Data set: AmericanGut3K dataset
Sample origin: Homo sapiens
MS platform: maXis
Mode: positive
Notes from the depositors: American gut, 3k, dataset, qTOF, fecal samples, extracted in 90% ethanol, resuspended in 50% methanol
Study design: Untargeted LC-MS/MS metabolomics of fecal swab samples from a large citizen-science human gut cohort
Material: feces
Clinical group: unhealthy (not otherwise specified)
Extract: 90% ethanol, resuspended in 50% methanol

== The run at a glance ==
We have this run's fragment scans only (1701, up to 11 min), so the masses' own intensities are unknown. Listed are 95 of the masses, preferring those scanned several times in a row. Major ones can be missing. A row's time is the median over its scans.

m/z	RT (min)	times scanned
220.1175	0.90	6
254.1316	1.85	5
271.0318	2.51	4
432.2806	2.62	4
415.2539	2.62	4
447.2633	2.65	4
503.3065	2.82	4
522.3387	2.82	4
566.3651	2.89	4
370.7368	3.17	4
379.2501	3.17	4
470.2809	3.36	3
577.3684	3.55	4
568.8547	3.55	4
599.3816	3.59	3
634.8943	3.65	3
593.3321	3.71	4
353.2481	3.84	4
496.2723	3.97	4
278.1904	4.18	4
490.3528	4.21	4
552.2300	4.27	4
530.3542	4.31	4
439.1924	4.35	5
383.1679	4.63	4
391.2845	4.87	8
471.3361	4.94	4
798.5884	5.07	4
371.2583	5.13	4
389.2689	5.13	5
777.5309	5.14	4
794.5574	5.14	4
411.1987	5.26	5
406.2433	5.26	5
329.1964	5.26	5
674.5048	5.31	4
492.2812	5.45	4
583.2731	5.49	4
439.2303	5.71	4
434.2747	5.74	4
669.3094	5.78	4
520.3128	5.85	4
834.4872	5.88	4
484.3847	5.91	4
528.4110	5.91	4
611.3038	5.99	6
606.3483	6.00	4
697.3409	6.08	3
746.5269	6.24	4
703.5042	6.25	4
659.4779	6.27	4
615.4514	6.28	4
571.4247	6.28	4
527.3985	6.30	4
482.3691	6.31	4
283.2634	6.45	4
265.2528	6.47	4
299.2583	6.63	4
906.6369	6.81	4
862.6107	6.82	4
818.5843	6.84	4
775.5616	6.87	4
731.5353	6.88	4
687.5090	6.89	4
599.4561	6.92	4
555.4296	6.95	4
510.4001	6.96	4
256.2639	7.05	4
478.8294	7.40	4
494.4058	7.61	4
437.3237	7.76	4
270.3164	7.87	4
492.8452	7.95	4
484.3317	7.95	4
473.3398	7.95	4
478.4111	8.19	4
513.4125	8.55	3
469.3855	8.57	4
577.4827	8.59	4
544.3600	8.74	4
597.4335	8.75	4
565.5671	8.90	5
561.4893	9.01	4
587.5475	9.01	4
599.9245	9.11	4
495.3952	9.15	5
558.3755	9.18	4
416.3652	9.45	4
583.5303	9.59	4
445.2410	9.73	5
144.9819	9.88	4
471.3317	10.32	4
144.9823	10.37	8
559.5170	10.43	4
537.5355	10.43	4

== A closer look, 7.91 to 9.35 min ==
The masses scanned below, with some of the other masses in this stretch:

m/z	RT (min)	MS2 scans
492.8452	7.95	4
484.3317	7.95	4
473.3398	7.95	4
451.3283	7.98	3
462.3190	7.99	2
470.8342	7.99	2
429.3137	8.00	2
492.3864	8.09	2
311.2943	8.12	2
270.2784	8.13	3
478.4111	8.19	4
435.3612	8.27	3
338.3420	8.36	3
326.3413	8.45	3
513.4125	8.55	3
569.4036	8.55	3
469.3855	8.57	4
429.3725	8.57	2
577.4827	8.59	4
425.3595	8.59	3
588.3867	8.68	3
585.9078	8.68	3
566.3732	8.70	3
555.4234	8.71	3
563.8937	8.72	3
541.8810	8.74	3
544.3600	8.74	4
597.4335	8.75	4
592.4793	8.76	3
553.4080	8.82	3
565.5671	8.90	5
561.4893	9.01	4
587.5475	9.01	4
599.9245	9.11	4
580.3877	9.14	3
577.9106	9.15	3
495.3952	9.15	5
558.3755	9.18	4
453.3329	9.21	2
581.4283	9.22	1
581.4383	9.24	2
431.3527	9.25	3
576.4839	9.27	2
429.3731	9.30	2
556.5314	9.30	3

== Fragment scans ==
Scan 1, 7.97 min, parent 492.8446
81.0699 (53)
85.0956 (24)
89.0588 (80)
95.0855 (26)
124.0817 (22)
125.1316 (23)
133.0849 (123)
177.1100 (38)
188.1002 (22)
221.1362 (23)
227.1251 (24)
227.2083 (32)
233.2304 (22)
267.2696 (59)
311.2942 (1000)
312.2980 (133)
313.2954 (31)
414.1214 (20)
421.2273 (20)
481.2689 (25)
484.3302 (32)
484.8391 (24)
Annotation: Fragments with one fitting formula: 89.0588 C4H9O2+, 81.0699 C6H9+. No confident formula. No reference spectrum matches.

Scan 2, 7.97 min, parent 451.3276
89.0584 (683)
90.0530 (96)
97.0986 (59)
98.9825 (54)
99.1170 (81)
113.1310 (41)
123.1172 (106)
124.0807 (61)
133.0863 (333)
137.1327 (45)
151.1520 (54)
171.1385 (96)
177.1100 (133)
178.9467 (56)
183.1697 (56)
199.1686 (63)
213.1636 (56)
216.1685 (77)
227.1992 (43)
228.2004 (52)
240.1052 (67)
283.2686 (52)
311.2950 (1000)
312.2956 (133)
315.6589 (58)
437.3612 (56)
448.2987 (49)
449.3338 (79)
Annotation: Fragments with one fitting formula: 171.1385 C10H19O2+, 133.0863 C6H13O3+, 123.1172 C9H15+, 99.1170 C7H15+. No confident formula. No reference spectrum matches.

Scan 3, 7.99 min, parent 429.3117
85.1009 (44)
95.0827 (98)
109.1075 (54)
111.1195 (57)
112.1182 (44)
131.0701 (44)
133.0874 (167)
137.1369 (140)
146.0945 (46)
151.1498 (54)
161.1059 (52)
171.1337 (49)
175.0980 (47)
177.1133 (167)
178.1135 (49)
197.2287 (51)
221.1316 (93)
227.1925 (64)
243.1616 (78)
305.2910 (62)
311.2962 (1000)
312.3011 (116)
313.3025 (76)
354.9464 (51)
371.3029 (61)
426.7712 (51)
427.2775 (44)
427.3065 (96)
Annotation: Tentative composition C26H41N2O3+.

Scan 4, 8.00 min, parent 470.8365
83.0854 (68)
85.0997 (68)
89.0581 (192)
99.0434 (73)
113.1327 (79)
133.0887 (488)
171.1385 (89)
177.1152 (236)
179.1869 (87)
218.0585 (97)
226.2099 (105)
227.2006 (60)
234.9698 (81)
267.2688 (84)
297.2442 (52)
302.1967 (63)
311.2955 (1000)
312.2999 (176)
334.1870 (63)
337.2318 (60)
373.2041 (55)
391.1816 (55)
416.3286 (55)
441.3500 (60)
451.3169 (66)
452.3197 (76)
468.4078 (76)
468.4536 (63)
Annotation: Fragments with one fitting formula: 171.1385 C10H19O2+, 113.1327 C8H17+, 83.0854 C6H11+. No confident formula. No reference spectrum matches.

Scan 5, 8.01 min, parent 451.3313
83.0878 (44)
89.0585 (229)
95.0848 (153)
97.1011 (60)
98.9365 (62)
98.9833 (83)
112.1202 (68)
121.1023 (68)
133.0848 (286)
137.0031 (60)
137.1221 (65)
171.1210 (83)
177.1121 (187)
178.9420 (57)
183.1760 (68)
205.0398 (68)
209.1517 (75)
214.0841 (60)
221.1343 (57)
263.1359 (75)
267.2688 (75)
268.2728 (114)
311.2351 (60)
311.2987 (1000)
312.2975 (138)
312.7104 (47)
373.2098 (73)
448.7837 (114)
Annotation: Fragments with one fitting formula: 97.1011 C7H13+, 95.0848 C7H11+, 89.0585 C4H9O2+. No confident formula. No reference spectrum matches.

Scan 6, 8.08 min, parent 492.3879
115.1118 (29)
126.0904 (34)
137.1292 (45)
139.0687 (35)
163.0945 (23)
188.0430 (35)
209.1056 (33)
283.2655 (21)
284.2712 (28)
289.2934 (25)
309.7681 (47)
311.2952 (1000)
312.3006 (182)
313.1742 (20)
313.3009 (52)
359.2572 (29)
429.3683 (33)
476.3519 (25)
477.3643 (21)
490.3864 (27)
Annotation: Tentative composition C26H54NO7+. Another ion of the same compound would help confirm this. (p = 0.78).
Peaks: 311.2952 C20H39O2+

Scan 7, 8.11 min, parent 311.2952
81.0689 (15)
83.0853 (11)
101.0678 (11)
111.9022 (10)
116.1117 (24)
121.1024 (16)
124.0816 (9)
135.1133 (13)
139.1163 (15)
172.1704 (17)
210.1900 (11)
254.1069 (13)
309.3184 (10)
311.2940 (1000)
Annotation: Ion formula C20H39O2+; adduct and structure open. This scan alone may not settle the call.

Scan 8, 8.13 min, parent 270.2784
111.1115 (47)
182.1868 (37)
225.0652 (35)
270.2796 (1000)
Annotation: Tentative composition C17H36NO+.

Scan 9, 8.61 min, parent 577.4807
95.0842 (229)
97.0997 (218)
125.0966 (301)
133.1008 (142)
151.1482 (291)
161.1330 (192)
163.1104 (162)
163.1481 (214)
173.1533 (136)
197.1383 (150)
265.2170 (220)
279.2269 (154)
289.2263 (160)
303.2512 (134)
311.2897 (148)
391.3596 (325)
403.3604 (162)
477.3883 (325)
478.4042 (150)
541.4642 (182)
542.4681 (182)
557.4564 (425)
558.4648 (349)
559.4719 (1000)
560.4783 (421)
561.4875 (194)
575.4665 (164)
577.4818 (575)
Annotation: Tentative composition C36H65O5+. (p = 0.83).
Peaks: 125.0966 C8H13O+; 133.1008 C10H13+; 151.1482 C11H19+; 161.1330 C12H17+; 163.1104 C11H15O+; 163.1481 C12H19+; 173.1533 C10H21O2+; 265.2170 C17H29O2+; 303.2512 C17H35O4+; 542.4681 C36H62O3+•; 558.4648 C36H62O4+•; 559.4719 C36H63O4+; 560.4783 C36H64O4+•; 577.4818 precursor

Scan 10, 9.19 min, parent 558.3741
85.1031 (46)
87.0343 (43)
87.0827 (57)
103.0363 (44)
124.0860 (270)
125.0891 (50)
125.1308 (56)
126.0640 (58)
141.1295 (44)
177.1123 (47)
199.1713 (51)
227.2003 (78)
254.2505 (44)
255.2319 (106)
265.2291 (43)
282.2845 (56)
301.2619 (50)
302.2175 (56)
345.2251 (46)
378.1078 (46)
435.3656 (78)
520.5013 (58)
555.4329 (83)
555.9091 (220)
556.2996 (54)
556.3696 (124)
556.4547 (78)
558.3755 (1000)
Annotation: Fragments with one fitting formula: 124.0860 C6H10N3+. No confident formula. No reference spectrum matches.

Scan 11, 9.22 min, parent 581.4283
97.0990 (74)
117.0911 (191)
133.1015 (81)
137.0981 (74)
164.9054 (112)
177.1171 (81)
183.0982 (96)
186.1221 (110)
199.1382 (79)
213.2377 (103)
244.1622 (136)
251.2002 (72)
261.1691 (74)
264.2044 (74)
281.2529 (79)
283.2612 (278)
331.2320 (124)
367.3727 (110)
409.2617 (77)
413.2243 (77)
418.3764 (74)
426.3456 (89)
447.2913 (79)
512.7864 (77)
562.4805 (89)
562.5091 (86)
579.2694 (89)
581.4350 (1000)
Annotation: Fragments with one fitting formula: 133.1015 C10H13+, 117.0911 C6H13O2+. No confident formula. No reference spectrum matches.

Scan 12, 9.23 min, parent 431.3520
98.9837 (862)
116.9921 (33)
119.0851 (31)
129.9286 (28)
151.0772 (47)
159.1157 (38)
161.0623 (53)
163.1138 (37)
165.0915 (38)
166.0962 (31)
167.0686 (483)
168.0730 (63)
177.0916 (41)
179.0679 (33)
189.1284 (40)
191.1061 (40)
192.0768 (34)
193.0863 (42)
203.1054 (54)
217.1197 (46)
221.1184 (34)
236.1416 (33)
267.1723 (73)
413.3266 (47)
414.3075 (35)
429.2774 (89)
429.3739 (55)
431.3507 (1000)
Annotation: Tentative composition C28H47O3+. This scan alone may not settle the call.

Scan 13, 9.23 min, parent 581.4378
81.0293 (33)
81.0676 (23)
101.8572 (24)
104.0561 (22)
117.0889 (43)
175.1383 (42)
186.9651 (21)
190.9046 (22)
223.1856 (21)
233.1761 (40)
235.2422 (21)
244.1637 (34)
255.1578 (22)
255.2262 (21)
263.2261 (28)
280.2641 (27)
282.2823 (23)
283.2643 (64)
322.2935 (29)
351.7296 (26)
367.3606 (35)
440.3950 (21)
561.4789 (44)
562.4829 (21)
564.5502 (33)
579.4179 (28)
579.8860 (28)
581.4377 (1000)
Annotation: Tentative composition C32H62NaO7+. This scan alone may not settle the call.

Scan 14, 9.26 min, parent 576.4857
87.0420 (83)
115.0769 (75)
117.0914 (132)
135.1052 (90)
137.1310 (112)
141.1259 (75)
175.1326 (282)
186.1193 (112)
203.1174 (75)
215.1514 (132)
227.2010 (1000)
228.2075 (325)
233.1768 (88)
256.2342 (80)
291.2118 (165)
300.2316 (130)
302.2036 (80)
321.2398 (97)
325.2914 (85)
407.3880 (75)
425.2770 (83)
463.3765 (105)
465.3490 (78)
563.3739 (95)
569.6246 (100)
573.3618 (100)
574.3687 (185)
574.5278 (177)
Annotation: Tentative composition C32H66NO7+. This scan alone may not settle the call. (p = 0.75).
Peaks: 117.0914 C6H13O2+; 175.1326 C9H19O3+; 227.2010 C14H27O2+; 291.2118 C22H27+; 300.2316 C20H30NO+; 463.3765 C29H51O4+

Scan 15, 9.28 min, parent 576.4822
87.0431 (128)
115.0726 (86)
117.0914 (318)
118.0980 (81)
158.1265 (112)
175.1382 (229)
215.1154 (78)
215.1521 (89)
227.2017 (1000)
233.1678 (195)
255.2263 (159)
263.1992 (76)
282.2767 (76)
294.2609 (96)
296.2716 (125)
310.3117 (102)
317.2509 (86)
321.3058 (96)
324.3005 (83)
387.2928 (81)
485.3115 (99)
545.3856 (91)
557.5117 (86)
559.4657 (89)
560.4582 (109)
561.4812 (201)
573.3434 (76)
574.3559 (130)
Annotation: Tentative composition C32H66NO7+.

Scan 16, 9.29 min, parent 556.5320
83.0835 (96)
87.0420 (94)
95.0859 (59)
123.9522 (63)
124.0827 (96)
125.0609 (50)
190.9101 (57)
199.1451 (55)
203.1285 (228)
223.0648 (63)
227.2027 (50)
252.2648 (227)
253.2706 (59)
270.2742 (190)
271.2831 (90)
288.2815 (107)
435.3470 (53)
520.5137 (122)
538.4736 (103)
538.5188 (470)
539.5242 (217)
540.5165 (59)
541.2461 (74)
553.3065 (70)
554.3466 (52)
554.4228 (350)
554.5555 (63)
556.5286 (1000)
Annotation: Tentative composition C34H70NO4+.

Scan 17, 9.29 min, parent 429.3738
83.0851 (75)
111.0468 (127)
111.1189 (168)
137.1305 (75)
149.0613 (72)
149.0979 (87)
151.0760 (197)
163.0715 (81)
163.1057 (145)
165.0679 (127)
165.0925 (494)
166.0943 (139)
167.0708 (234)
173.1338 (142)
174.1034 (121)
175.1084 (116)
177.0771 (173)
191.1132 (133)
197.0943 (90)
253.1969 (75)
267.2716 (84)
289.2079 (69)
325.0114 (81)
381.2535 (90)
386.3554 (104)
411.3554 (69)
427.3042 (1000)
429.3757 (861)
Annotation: Fragments with one fitting formula: 167.0708 C9H11O3+, 151.0760 C9H11O2+, 83.0851 C6H11+. No confident formula. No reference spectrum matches.

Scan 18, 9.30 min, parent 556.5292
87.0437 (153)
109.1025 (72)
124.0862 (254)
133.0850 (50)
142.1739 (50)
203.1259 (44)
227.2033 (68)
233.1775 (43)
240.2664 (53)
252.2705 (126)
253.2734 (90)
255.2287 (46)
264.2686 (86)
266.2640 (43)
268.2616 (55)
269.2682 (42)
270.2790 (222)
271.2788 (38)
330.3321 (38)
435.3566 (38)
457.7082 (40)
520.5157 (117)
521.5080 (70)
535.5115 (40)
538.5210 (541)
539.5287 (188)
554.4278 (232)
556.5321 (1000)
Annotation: C34H70NO4+; most likely C34H69NO4 as [M+H]+. No structure assigned. (p = 0.90). Class: Sphingolipids. This scan alone may not settle the call.
Peaks: 87.0437 C4H7O2+; 264.2686 C18H34N+; 268.2616 C17H34NO+; 270.2790 C17H36NO+; 538.5210 C34H68NO3+; 556.5321 precursor

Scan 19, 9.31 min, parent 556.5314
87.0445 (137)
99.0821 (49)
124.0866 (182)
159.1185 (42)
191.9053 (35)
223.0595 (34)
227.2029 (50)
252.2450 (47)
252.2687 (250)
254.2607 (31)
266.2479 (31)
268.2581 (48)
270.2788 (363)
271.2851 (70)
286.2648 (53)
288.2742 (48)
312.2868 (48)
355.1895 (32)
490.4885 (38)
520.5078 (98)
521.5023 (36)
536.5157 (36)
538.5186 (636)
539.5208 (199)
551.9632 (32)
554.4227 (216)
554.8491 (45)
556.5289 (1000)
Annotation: C34H70NO4+; most likely C34H69NO4 as [M+H]+. No structure assigned. (p = 0.88). Class: Sphingolipids.
Peaks: 87.0445 C4H7O2+; 252.2687 C17H34N+; 266.2479 C17H32NO+; 270.2788 C17H36NO+; 520.5078 C34H66NO2+; 538.5186 C34H68NO3+; 556.5289 precursor

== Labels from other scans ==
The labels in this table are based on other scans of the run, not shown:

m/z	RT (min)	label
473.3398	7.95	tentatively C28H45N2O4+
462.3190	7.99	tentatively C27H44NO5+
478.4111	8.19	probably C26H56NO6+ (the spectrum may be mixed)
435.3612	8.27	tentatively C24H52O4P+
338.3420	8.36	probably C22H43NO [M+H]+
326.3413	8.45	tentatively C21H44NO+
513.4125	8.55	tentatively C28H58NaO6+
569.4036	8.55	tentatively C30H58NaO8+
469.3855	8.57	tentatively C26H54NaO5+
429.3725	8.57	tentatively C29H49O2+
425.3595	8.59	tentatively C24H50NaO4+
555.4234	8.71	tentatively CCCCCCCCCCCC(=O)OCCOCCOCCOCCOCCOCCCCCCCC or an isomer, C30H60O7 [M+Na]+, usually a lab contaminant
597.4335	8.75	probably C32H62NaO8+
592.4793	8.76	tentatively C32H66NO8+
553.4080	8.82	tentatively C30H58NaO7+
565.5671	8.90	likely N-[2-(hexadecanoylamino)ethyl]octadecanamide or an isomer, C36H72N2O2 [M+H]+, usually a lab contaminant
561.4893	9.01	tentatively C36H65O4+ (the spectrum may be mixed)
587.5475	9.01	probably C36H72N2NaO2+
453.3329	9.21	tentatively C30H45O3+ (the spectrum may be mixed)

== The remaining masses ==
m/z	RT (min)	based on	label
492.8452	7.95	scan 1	unassigned
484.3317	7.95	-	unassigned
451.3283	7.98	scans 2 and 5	unassigned
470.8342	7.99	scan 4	unassigned
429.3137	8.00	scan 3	tentatively C26H41N2O3+
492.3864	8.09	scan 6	tentatively C26H54NO7+
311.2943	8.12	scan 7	probably C20H39O2+
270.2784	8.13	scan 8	tentatively C17H36NO+
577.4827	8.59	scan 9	tentatively C36H65O5+
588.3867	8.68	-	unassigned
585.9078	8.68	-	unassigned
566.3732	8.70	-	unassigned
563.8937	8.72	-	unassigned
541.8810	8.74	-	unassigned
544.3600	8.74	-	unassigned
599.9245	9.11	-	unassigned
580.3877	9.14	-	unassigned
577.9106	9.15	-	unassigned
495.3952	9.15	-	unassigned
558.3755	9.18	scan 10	unassigned
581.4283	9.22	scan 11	unassigned
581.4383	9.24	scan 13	tentatively C32H62NaO7+
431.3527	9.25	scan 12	tentatively C28H47O3+
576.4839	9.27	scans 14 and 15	tentatively C32H66NO7+
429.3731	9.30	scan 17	unassigned
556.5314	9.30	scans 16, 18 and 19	probably C34H69NO4 [M+H]+